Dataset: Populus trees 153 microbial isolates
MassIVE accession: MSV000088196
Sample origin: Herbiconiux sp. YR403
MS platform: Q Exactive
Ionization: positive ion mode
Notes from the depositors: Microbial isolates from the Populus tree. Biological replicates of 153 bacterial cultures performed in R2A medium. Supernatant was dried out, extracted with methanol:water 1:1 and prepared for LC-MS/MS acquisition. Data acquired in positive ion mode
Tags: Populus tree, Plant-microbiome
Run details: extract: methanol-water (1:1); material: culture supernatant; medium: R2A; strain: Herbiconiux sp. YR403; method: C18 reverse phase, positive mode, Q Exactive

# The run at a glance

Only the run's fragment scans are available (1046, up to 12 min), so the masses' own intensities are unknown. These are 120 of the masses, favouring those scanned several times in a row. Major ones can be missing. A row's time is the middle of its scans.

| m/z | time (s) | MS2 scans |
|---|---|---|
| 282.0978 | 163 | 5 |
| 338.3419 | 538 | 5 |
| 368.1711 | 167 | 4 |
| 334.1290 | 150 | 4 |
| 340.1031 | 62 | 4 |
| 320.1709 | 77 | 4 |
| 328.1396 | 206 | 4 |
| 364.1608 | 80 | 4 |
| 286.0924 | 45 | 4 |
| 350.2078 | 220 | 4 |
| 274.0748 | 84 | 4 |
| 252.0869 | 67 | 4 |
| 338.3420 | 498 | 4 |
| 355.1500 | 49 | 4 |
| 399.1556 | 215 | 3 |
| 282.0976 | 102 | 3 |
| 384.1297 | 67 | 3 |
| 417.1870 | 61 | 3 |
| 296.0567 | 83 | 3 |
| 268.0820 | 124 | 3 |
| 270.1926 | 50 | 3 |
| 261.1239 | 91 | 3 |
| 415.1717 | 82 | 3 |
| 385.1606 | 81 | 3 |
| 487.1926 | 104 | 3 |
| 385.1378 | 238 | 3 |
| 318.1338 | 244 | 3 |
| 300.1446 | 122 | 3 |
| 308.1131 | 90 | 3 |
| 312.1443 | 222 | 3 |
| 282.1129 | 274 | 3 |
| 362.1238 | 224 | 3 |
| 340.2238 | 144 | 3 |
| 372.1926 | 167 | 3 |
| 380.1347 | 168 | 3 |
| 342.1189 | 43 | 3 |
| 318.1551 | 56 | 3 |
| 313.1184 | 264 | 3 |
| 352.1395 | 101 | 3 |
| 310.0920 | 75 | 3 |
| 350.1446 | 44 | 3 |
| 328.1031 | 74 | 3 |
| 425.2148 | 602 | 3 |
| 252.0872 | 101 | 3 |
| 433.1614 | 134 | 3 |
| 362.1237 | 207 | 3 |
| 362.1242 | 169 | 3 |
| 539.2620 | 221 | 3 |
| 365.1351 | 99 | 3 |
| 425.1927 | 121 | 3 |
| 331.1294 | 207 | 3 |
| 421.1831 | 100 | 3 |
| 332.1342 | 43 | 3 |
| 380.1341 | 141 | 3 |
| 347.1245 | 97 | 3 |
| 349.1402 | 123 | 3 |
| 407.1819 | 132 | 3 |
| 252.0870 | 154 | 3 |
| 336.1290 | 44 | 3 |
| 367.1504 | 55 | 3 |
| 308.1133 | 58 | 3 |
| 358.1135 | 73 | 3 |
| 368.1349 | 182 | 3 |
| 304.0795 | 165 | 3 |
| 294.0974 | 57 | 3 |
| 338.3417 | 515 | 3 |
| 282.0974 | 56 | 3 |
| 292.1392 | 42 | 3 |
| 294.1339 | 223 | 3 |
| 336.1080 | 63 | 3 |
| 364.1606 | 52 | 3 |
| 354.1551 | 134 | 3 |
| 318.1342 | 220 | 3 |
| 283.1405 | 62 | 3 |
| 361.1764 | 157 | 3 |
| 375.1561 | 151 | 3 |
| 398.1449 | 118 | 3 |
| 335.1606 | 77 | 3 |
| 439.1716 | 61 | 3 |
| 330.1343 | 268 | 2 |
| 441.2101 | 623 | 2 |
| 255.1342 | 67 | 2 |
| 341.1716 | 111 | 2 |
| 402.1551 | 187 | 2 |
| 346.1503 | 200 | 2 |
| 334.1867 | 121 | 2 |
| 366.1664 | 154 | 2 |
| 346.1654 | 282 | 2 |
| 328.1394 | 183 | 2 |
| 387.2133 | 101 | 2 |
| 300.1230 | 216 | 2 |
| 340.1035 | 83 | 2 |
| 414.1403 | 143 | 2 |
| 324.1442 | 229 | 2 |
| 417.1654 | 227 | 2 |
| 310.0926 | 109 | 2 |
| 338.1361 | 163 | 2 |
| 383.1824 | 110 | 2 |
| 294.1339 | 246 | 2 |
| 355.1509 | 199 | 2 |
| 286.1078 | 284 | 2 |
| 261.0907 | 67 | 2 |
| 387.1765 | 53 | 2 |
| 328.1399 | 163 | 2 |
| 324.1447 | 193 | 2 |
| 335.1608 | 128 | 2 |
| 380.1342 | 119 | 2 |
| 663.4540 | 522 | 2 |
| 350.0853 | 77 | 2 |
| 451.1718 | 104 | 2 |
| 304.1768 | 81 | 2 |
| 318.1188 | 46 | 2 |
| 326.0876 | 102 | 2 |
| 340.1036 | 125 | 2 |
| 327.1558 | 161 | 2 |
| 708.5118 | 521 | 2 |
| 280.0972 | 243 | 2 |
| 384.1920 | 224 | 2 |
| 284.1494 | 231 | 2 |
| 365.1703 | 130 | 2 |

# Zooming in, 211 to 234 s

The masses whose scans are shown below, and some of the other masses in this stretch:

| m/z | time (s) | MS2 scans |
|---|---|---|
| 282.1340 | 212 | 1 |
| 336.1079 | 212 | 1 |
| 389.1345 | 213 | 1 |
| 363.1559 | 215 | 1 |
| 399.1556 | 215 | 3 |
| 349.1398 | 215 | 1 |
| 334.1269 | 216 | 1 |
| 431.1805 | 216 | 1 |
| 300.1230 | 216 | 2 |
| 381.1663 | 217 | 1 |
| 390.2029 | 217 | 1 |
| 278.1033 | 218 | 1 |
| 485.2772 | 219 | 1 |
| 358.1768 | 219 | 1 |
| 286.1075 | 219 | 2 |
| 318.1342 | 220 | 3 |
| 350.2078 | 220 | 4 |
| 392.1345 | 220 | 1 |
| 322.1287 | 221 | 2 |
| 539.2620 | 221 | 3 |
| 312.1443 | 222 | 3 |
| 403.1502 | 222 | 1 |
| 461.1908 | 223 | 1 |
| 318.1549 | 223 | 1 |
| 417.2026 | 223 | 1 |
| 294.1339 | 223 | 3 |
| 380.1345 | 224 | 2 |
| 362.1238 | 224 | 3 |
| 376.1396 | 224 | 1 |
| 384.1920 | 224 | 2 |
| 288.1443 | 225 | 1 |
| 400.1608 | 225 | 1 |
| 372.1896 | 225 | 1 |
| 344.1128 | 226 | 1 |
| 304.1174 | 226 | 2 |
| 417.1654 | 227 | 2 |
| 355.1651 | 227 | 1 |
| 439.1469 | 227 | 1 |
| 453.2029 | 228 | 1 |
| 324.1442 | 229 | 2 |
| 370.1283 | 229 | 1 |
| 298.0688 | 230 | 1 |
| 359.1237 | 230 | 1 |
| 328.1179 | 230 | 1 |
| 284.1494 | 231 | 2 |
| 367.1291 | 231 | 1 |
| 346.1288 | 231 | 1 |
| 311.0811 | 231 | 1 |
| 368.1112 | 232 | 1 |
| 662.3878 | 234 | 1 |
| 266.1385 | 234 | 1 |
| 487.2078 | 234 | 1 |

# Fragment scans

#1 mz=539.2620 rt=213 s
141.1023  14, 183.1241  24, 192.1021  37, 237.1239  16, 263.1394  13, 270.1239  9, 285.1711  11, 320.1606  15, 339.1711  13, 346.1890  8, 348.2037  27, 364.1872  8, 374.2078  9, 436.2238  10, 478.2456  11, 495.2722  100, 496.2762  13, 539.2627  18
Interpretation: Likely formula C27H34N6O6 ([M+H]+, ion C27H35N6O6+). Likely class: Carboxylic acids and derivatives.
Assigned peaks:
  539.2627 precursor
  495.2722 C26H35N6O4+ loss of CO2
  478.2456 C26H32N5O4+ loss of CH3NO2
  436.2238 C25H30N3O4+
  374.2078 C20H28N3O4+
  364.1872 C18H26N3O5+
  348.2037 C17H26N5O3+
  339.1711 C20H23N2O3+
  320.1606 C16H22N3O4+
  285.1711 C16H21N4O+
  270.1239 C15H16N3O2+
  263.1394 C14H19N2O3+
  237.1239 C12H17N2O3+
  192.1021 C11H14NO2+
  183.1241 C8H15N4O+
  141.1023 C7H13N2O+

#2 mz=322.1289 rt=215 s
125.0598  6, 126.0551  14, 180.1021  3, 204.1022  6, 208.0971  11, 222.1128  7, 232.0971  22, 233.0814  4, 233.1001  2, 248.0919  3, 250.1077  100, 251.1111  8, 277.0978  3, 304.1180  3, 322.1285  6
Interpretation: Likely formula C16H19NO6 ([M+H]+, ion C16H20NO6+).
Assigned peaks:
  322.1285 precursor
  250.1077 C13H16NO4+ loss of C3H4O2
  232.0971 C13H14NO3+ loss of C3H6O3
  222.1128 C12H16NO3+
  208.0971 C11H14NO3+
  204.1022 C12H14NO2+
  125.0598 C7H9O2+

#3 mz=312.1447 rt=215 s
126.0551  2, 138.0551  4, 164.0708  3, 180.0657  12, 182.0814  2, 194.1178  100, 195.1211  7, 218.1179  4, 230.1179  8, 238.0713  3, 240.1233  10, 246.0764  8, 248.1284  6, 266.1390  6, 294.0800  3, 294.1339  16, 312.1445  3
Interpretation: Likely formula C15H21NO6 ([M+H]+, ion C15H22NO6+). Likely class: Carboxylic acids and derivatives.
Assigned peaks:
  312.1445 precursor
  294.1339 C15H20NO5+ loss of H2O
  266.1390 C14H20NO4+ loss of CH2O2
  248.1284 C14H18NO3+ loss of CH2O2 + H2O
  246.0764 C13H12NO4+
  240.1233 C12H18NO4+ loss of C3H4O2
  230.1179 C14H16NO2+
  218.1179 C13H16NO2+ loss of C2H6O4
  194.1178 C11H16NO2+
  180.0657 C9H10NO3+

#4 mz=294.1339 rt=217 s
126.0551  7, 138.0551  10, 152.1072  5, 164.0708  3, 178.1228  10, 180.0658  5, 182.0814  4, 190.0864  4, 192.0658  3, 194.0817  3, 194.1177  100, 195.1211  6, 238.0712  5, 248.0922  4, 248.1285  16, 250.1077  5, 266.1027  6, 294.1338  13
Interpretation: Comes out with scan 3, and together they fit one molecule, C15H21NO6, as [M+H]+ there and [M+H-H2O]+ here. That would make the ion C15H20NO5+.
Assigned peaks:
  294.1338 precursor
  266.1027 C13H16NO5+ loss of C2H4
  250.1077 C13H16NO4+ loss of C2H4O
  248.1285 C14H18NO3+ loss of CH2O2
  238.0712 C11H12NO5+ loss of C4H8
  194.1177 C11H16NO2+
  182.0814 C9H12NO3+
  180.0658 C9H10NO3+
  178.1228 C11H16NO+
  152.1072 C9H14NO+
  138.0551 C7H8NO2+

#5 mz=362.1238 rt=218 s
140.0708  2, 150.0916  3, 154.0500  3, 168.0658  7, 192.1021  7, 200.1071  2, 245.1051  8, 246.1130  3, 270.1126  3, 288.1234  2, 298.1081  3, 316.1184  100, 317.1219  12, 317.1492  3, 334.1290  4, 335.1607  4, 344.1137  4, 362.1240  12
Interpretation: Composition C18H20NO7+; not identified further.
Assigned peaks:
  362.1240 precursor
  344.1137 C18H18NO6+ loss of H2O
  316.1184 C17H18NO5+ loss of CH2O2
  192.1021 C11H14NO2+
  168.0658 C8H10NO3+

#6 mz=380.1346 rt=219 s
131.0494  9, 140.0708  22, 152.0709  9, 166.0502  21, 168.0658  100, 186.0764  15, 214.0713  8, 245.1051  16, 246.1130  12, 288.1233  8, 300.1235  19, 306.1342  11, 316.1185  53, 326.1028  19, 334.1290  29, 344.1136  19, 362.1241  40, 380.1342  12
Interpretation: Composition C18H22NO8+; not identified further.
Assigned peaks:
  380.1342 precursor
  362.1241 C18H20NO7+ loss of H2O
  344.1136 C18H18NO6+ loss of 2 H2O
  334.1290 C17H20NO6+ loss of CH2O2
  326.1028 C18H16NO5+ loss of 3 H2O
  316.1185 C17H18NO5+ loss of CH2O2 + H2O
  306.1342 C16H20NO5+ loss of C2H2O3
  300.1235 C17H18NO4+ loss of CH4O4
  288.1233 C16H18NO4+ loss of C2H4O4
  246.1130 C14H16NO3+
  245.1051 C14H15NO3+•
  214.0713 C9H12NO5+
  186.0764 C8H12NO4+
  168.0658 C8H10NO3+
  166.0502 C8H8NO3+
  152.0709 C8H10NO2+
  140.0708 C7H10NO2+
  131.0494 C9H7O+

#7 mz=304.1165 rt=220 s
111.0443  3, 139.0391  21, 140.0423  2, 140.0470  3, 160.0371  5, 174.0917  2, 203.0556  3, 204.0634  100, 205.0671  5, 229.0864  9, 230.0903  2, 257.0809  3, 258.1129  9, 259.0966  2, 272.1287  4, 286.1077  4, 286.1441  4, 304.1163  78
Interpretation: By mass alone: 139.0391 C7H7O3+. Ranked ion formulas (unconfirmed): C9H23NO8P+ 0.13. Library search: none.

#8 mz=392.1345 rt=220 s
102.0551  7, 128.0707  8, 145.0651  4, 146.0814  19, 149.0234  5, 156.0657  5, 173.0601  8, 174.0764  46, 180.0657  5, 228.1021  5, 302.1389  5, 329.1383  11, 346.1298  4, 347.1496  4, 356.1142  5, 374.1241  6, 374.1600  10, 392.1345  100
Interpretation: Ion C19H22NO8+; neutral C19H21NO8, RDBE 10; structure open.
Assigned peaks:
  392.1345 precursor
  374.1241 C19H20NO7+ loss of H2O
  356.1142 C19H18NO6+ loss of 2 H2O
  346.1298 C18H20NO6+ loss of CH2O2
  302.1389 C17H20NO4+ loss of C2H2O4
  228.1021 C14H14NO2+
  180.0657 C9H10NO3+
  174.0764 C7H12NO4+
  173.0601 C11H9O2+
  156.0657 C7H10NO3+
  149.0234 C8H5O3+
  146.0814 C6H12NO3+
  145.0651 C10H9O+
  128.0707 C6H10NO2+
  102.0551 C4H8NO2+

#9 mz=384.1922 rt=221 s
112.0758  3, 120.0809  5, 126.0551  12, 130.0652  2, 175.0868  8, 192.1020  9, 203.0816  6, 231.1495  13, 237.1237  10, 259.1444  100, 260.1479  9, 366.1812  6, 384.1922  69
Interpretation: Likely formula C21H25N3O4 ([M+H]+, ion C21H26N3O4+). Likely class: Carboxylic acids and derivatives.
Assigned peaks:
  384.1922 precursor
  366.1812 C21H24N3O3+ loss of H2O
  259.1444 C15H19N2O2+
  237.1237 C12H17N2O3+
  231.1495 C14H19N2O+
  203.0816 C11H11N2O2+
  192.1020 C11H14NO2+
  175.0868 C10H11N2O+
  120.0809 C8H10N+

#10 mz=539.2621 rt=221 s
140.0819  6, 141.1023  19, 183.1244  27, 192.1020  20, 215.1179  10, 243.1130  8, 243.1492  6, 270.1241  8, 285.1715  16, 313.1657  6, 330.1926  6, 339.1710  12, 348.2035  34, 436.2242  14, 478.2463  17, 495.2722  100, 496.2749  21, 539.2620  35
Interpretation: Likely formula C27H34N6O6 ([M+H]+, ion C27H35N6O6+). Likely class: Carboxylic acids and derivatives.
Assigned peaks:
  539.2620 precursor
  495.2722 C26H35N6O4+ loss of CO2
  478.2463 C26H32N5O4+ loss of CH3NO2
  436.2242 C25H30N3O4+
  348.2035 C17H26N5O3+
  339.1710 C20H23N2O3+
  285.1715 C16H21N4O+
  270.1241 C15H16N3O2+
  243.1492 C15H19N2O+
  243.1130 C14H15N2O2+
  215.1179 C13H15N2O+
  192.1020 C11H14NO2+
  183.1244 C8H15N4O+
  141.1023 C7H13N2O+
  140.0819 C6H10N3O+

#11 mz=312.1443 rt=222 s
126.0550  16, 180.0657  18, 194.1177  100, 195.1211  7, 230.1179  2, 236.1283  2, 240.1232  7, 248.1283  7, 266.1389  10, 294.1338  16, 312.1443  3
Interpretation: Likely formula C15H21NO6 ([M+H]+, ion C15H22NO6+). Likely class: Carboxylic acids and derivatives.
Assigned peaks:
  312.1443 precursor
  294.1338 C15H20NO5+ loss of H2O
  266.1389 C14H20NO4+ loss of CH2O2
  248.1283 C14H18NO3+ loss of CH2O2 + H2O
  240.1232 C12H18NO4+ loss of C3H4O2
  194.1177 C11H16NO2+
  180.0657 C9H10NO3+

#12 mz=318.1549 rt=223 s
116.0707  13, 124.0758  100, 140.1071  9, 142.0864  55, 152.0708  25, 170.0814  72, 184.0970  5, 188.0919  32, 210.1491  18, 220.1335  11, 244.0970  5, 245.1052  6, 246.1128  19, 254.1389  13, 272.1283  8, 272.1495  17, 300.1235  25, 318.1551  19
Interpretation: Composition C14H24NO7+; not identified further.
Assigned peaks:
  318.1551 precursor
  272.1495 C13H22NO5+ loss of CH2O2
  254.1389 C13H20NO4+ loss of CH2O2 + H2O
  246.1128 C14H16NO3+
  220.1335 C13H18NO2+
  210.1491 C12H20NO2+
  188.0919 C8H14NO4+
  184.0970 C9H14NO3+
  170.0814 C8H12NO3+
  152.0708 C8H10NO2+
  142.0864 C7H12NO2+
  140.1071 C8H14NO+
  124.0758 C7H10NO+
  116.0707 C5H10NO2+

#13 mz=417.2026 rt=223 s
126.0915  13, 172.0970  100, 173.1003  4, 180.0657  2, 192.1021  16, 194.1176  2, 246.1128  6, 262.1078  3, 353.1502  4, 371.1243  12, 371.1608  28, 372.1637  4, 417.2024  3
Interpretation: Precursor loses C2H6O to 371.1608. Ranked ion formulas (unconfirmed): C22H29N2O6+ 0.77. Top candidate: [M+H]+ of C22H28N2O6. Under C22H29N2O6+: assigned product ions: 371.1608 C20H23N2O5+, 353.1502 C20H21N2O4+, 246.1128 C14H16NO3+, 192.1021 C11H14NO2+, 172.0970 C8H14NO3+, 126.0915 C7H12NO+. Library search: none.

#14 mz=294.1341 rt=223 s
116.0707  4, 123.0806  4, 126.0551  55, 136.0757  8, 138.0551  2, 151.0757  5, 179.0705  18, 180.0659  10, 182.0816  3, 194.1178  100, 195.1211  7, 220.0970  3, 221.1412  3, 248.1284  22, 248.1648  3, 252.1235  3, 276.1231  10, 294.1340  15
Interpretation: Elutes with scan 3, and together they fit one molecule, C15H21NO6, as [M+H]+ there and [M+H-H2O]+ here. The ion is then C15H20NO5+.
Assigned peaks:
  294.1340 precursor
  276.1231 C15H18NO4+ loss of H2O
  248.1284 C14H18NO3+ loss of CH2O2
  194.1178 C11H16NO2+
  180.0659 C9H10NO3+
  179.0705 C10H11O3+
  151.0757 C9H11O2+
  136.0757 C8H10NO+
  123.0806 C8H11O+
  116.0707 C5H10NO2+

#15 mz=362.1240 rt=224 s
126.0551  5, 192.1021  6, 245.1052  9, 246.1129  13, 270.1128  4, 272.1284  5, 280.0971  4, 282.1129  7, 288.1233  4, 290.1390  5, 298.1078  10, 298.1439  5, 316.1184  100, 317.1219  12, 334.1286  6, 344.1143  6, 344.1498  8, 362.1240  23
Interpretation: Likely formula C18H19NO7 ([M+H]+, ion C18H20NO7+).
Assigned peaks:
  362.1240 precursor
  344.1143 C18H18NO6+ loss of H2O
  334.1286 C17H20NO6+ loss of CO
  316.1184 C17H18NO5+ loss of CH2O2
  298.1078 C17H16NO4+ loss of CH2O2 + H2O
  290.1390 C16H20NO4+ loss of C2O3
  288.1233 C16H18NO4+ loss of C2H2O3
  282.1129 C17H16NO3+ loss of CH4O4
  280.0971 C17H14NO3+
  272.1284 C16H18NO3+ loss of C2H2O4
  270.1128 C16H16NO3+ loss of C2H4O4
  246.1129 C14H16NO3+
  192.1021 C11H14NO2+

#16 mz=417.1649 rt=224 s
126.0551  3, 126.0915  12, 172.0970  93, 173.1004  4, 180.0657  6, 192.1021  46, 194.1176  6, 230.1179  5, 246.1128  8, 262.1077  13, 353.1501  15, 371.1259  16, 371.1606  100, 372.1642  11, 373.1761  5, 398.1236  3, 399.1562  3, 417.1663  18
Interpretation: Tentative composition C21H25N2O7+.
Assigned peaks:
  417.1663 precursor
  373.1761 C20H25N2O5+ loss of CO2
  371.1606 C20H23N2O5+ loss of CH2O2
  353.1501 C20H21N2O4+ loss of CH2O2 + H2O
  262.1077 C14H16NO4+
  246.1128 C14H16NO3+
  230.1179 C14H16NO2+
  194.1176 C11H16NO2+
  192.1021 C11H14NO2+
  180.0657 C9H10NO3+
  172.0970 C8H14NO3+
  126.0915 C7H12NO+

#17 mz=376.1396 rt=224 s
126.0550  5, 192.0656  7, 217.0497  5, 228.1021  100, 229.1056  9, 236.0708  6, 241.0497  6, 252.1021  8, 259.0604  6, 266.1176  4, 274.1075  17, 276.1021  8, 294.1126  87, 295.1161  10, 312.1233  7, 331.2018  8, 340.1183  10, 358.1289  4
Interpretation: Likely formula C19H21NO7 ([M+H]+, ion C19H22NO7+).
Assigned peaks:
  358.1289 C19H20NO6+ loss of H2O
  340.1183 C19H18NO5+ loss of 2 H2O
  312.1233 C18H18NO4+ loss of CH2O2 + H2O
  294.1126 C18H16NO3+
  276.1021 C18H14NO2+
  274.1075 C15H16NO4+
  259.0604 C14H11O5+
  252.1021 C16H14NO2+
  241.0497 C14H9O4+
  228.1021 C14H14NO2+
  217.0497 C12H9O4+
  192.0656 C10H10NO3+

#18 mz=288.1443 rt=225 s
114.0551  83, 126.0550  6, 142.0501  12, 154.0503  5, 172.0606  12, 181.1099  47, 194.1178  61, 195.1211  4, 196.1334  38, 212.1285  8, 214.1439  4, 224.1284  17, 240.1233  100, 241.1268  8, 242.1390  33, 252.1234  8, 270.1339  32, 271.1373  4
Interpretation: Likely formula C13H21NO6 ([M+H]+, ion C13H22NO6+).
Possible structures for C13H21NO6 [M+H]+ (probability):
  CC1COC2CC(CC(N)C(=O)O)(C(=O)O)OC2C1C 0.27
  COC1=C(NC(C(=O)O)C(C)C)CC(O)(CO)CC1=O (in silico) 0.12
  something else 0.61
Assigned peaks:
  270.1339 C13H20NO5+ loss of H2O
  252.1234 C13H18NO4+ loss of 2 H2O
  242.1390 C12H20NO4+ loss of CH2O2
  240.1233 C12H18NO4+ loss of CH4O2
  224.1284 C12H18NO3+ loss of CH2O2 + H2O
  214.1439 C11H20NO3+ loss of C2H2O3
  212.1285 C11H18NO3+ loss of C2H4O3
  196.1334 C11H18NO2+ loss of C2H4O4
  194.1178 C11H16NO2+ loss of C2H6O4
  181.1099 C10H15NO2+•
  172.0606 C7H10NO4+
  154.0503 C7H8NO3+
  142.0501 C6H8NO3+
  114.0551 C5H8NO2+

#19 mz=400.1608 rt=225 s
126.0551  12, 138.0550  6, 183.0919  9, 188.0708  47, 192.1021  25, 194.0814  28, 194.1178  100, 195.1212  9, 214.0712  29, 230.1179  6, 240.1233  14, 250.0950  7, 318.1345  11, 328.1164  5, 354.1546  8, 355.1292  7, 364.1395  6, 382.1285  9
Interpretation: Tentative composition C18H26NO9+.
Assigned peaks:
  364.1395 C18H22NO7+ loss of 2 H2O
  354.1546 C17H24NO7+ loss of CH2O2
  318.1345 C17H20NO5+
  240.1233 C12H18NO4+
  230.1179 C14H16NO2+
  214.0712 C9H12NO5+
  194.1178 C11H16NO2+
  194.0814 C10H12NO3+
  192.1021 C11H14NO2+
  188.0708 C11H10NO2+
  138.0550 C7H8NO2+

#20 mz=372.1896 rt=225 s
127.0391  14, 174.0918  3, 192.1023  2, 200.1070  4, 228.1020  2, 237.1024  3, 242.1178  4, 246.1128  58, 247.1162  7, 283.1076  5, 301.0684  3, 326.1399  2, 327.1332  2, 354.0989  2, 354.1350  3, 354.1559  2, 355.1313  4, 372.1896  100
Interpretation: Likely formula C18H27N3O4 ([M+Na]+, ion C18H27N3NaO4+). This ion alone may not settle the call.
Assigned peaks:
  372.1896 precursor
  246.1128 C14H16NO3+
  242.1178 C15H16NO2+
  237.1024 C15H13N2O+
  200.1070 C13H14NO+
  174.0918 C11H12NO+
  127.0391 C6H7O3+

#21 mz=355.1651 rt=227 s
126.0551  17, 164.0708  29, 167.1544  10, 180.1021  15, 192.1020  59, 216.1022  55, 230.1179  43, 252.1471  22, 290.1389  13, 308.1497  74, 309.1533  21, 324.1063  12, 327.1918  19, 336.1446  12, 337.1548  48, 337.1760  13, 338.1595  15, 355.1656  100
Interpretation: Tentative composition C20H23N2O4+.
Assigned peaks:
  355.1656 precursor
  337.1548 C20H21N2O3+ loss of H2O
  290.1389 C16H20NO4+ loss of C4H3N
  230.1179 C14H16NO2+
  216.1022 C13H14NO2+
  192.1020 C11H14NO2+
  180.1021 C10H14NO2+
  164.0708 C9H10NO2+

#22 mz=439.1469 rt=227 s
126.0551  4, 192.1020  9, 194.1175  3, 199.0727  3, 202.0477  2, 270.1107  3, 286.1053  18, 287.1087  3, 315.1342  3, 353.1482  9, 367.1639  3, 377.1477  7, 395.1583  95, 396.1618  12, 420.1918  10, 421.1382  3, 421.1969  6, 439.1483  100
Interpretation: Likely formula C21H24N2O7 ([M+Na]+, ion C21H24N2NaO7+). This ion alone may not settle the call.
Assigned peaks:
  439.1483 precursor
  395.1583 C20H24N2NaO5+ loss of CO2
  377.1477 C20H22N2NaO4+ loss of CH2O3
  353.1482 C18H22N2NaO4+ loss of C3H2O3
  286.1053 C14H17NNaO4+
  192.1020 C11H14NO2+

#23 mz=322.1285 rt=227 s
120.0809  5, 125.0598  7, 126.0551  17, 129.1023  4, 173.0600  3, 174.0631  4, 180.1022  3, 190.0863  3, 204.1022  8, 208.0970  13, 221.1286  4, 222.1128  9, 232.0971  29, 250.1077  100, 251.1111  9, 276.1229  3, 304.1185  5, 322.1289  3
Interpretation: Likely formula C16H19NO6 ([M+H]+, ion C16H20NO6+).
Assigned peaks:
  322.1289 precursor
  304.1185 C16H18NO5+ loss of H2O
  250.1077 C13H16NO4+ loss of C3H4O2
  232.0971 C13H14NO3+ loss of C3H6O3
  222.1128 C12H16NO3+
  208.0970 C11H14NO3+
  204.1022 C12H14NO2+
  125.0598 C7H9O2+
  120.0809 C8H10N+

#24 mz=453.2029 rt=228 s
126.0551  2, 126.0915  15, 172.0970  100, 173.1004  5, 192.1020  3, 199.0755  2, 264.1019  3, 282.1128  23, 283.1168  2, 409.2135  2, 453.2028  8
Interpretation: Tentative composition C25H29N2O6+.
Assigned peaks:
  453.2028 precursor
  282.1128 C17H16NO3+
  172.0970 C8H14NO3+
  126.0915 C7H12NO+

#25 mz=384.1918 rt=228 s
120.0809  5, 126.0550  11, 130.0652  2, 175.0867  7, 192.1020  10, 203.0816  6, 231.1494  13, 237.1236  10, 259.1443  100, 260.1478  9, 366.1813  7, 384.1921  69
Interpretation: Likely formula C21H25N3O4 ([M+H]+, ion C21H26N3O4+). Likely class: Carboxylic acids and derivatives.
Assigned peaks:
  384.1921 precursor
  366.1813 C21H24N3O3+ loss of H2O
  259.1443 C15H19N2O2+
  237.1236 C12H17N2O3+
  231.1494 C14H19N2O+
  203.0816 C11H11N2O2+
  192.1020 C11H14NO2+
  175.0867 C10H11N2O+
  120.0809 C8H10N+

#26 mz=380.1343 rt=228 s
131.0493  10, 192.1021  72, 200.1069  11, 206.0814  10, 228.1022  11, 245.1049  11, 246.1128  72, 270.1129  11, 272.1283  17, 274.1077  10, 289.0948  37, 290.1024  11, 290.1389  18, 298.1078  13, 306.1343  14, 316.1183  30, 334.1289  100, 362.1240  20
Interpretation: Likely formula C18H21NO8 ([M+H]+, ion C18H22NO8+). Likely class: Carboxylic acids and derivatives.
Assigned peaks:
  362.1240 C18H20NO7+ loss of H2O
  334.1289 C17H20NO6+ loss of CH2O2
  316.1183 C17H18NO5+ loss of CH2O2 + H2O
  306.1343 C16H20NO5+ loss of C2H2O3
  298.1078 C17H16NO4+
  290.1389 C16H20NO4+ loss of C2H2O4
  290.1024 C15H16NO5+ loss of C3H6O3
  289.0948 C15H15NO5+•
  274.1077 C15H16NO4+
  272.1283 C16H18NO3+
  270.1129 C16H16NO3+
  246.1128 C14H16NO3+
  245.1049 C14H15NO3+•
  228.1022 C14H14NO2+
  206.0814 C11H12NO3+
  200.1069 C13H14NO+
  192.1021 C11H14NO2+
  131.0493 C9H7O+

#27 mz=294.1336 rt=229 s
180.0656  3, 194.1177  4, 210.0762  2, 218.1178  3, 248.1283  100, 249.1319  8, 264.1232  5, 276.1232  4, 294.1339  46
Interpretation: This mass peaks at the same time as that of scan 3, and together they fit one molecule, C15H21NO6, as [M+H]+ there and [M+H-H2O]+ here. That would make the ion C15H20NO5+.
Assigned peaks:
  294.1339 precursor
  276.1232 C15H18NO4+ loss of H2O
  264.1232 C14H18NO4+ loss of CH2O
  248.1283 C14H18NO3+ loss of CH2O2

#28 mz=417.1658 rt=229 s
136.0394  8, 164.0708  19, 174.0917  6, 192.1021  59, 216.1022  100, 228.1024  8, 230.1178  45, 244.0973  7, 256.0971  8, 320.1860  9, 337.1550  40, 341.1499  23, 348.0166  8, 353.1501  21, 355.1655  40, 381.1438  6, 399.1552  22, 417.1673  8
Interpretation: Comes out with scan 22, and the two masses fit one molecule, C21H24N2O7, as [M+Na]+ there and [M+H]+ here. The ion is then C21H25N2O7+.
Assigned peaks:
  417.1673 precursor
  399.1552 C21H23N2O6+ loss of H2O
  381.1438 C21H21N2O5+ loss of 2 H2O
  355.1655 C20H23N2O4+ loss of CH2O3
  353.1501 C20H21N2O4+ loss of CH2O2 + H2O
  341.1499 C19H21N2O4+ loss of C2H4O3
  337.1550 C20H21N2O3+ loss of CH4O4
  256.0971 C15H14NO3+
  244.0973 C14H14NO3+
  230.1178 C14H16NO2+
  228.1024 C14H14NO2+
  216.1022 C13H14NO2+
  192.1021 C11H14NO2+
  174.0917 C11H12NO+
  164.0708 C9H10NO2+
  136.0394 C7H6NO2+

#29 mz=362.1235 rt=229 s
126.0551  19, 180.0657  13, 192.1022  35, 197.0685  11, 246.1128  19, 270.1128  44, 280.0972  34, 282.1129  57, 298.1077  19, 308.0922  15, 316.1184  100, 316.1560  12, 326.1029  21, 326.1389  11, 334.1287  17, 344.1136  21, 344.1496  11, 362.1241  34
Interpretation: Elutes with scan 26, and together they fit one molecule, C18H21NO8, as [M+H]+ there and [M+H-H2O]+ here. That would make the ion C18H20NO7+.
Assigned peaks:
  362.1241 precursor
  344.1136 C18H18NO6+ loss of H2O
  334.1287 C17H20NO6+ loss of CO
  326.1029 C18H16NO5+ loss of 2 H2O
  316.1184 C17H18NO5+ loss of CH2O2
  308.0922 C18H14NO4+ loss of 3 H2O
  298.1077 C17H16NO4+ loss of CH2O2 + H2O
  282.1129 C17H16NO3+ loss of CH4O4
  280.0972 C17H14NO3+
  270.1128 C16H16NO3+ loss of C2H4O4
  246.1128 C14H16NO3+
  197.0685 C9H11NO4+•
  192.1022 C11H14NO2+
  180.0657 C9H10NO3+

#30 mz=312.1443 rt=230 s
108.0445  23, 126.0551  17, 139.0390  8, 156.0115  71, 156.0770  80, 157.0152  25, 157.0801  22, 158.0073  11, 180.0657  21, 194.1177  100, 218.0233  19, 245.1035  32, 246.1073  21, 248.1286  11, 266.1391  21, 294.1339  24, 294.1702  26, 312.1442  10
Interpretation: Likely formula C15H21NO6 ([M+H]+, ion C15H22NO6+).

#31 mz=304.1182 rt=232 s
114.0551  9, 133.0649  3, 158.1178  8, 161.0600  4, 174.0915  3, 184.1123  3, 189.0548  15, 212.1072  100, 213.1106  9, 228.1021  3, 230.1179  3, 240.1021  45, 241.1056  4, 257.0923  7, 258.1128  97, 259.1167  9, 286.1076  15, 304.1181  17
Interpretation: Likely formula C16H17NO5 ([M+H]+, ion C16H18NO5+).
Assigned peaks:
  304.1181 precursor
  286.1076 C16H16NO4+ loss of H2O
  258.1128 C15H16NO3+ loss of CH2O2
  240.1021 C15H14NO2+ loss of CH2O2 + H2O
  212.1072 C14H14NO+ loss of C2H4O4
  189.0548 C11H9O3+
  114.0551 C5H8NO2+

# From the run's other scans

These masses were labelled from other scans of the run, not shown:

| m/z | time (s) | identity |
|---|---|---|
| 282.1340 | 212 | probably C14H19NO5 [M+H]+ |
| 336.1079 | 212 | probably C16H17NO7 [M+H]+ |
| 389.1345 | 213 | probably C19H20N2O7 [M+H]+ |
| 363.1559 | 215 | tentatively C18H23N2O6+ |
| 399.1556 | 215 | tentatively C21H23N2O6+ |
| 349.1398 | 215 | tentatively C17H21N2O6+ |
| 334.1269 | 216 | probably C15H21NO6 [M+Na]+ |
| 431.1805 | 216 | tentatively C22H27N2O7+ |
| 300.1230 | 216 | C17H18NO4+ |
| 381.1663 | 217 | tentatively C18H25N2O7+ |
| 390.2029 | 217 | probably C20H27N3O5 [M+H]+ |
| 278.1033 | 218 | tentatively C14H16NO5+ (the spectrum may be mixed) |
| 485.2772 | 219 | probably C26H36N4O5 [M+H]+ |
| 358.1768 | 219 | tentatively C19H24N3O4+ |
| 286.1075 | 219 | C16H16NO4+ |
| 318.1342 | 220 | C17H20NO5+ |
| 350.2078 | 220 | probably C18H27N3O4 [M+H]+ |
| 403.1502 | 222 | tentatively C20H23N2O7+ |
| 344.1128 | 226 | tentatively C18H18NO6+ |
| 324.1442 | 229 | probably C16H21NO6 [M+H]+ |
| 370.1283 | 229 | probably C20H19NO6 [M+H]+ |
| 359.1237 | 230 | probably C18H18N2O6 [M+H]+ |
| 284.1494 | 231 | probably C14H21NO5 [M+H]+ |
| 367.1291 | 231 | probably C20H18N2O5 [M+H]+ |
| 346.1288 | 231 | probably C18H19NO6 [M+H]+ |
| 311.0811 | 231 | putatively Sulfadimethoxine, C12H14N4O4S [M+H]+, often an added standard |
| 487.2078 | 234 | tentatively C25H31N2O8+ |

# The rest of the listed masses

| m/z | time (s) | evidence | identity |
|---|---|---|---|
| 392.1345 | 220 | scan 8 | C19H22NO8+ |
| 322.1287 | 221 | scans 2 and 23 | probably C16H19NO6 [M+H]+ |
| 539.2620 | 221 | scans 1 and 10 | probably C27H34N6O6 [M+H]+ |
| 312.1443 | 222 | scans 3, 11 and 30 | probably C15H21NO6 [M+H]+ |
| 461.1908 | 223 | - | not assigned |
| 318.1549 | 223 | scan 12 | C14H24NO7+ |
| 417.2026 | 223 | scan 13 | not assigned |
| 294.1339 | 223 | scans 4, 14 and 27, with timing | probably [M+H-H2O]+ of the molecule that gives 312.1443 (C15H21NO6) |
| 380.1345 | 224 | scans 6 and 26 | probably C18H21NO8 [M+H]+ |
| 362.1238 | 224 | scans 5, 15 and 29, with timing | probably [M+H-H2O]+ of the molecule that gives 380.1345 (C18H21NO8) |
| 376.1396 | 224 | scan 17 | probably C19H21NO7 [M+H]+ |
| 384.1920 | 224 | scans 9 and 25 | probably C21H25N3O4 [M+H]+ |
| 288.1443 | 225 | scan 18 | probably C13H21NO6 [M+H]+ |
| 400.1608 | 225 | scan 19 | tentatively C18H26NO9+ |
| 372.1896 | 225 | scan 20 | probably C18H27N3O4 [M+Na]+ |
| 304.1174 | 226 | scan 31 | probably C16H17NO5 [M+H]+ |
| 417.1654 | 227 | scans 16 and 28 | probably C21H24N2O7 [M+H]+ |
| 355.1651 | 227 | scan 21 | tentatively C20H23N2O4+ |
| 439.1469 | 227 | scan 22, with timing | probably [M+Na]+ of the molecule that gives 417.1654 (C21H24N2O7) |
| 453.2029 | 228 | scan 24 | tentatively C25H29N2O6+ |
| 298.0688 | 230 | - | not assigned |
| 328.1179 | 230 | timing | probably [M+H-H2O]+ of the molecule that gives 346.1288 (C18H19NO6) |
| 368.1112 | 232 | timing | probably [M+Na]+ of the molecule that gives 346.1288 (C18H19NO6) |
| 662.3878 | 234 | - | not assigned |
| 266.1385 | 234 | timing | probably [M+H-H2O]+ of the molecule that gives 284.1494 (C14H21NO5) |

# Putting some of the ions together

- At 222 s, 2 masses probably come from one molecule, C15H21NO6: 312.1443 [M+H]+ and 294.1339 [M+H-H2O]+.
- At 224 s, 2 masses probably come from one molecule, C18H21NO8: 380.1345 [M+H]+ and 362.1238 [M+H-H2O]+.
- At 227 s, 2 masses probably come from one molecule, C21H24N2O7: 417.1654 [M+H]+ and 439.1469 [M+Na]+.
- At 231 s, 2 masses probably come from one molecule, C14H21NO5: 284.1494 [M+H]+ and 266.1385 [M+H-H2O]+.
- At 231 s, 3 masses probably come from one molecule, C18H19NO6: 346.1288 [M+H]+, 368.1112 [M+Na]+ and 328.1179 [M+H-H2O]+.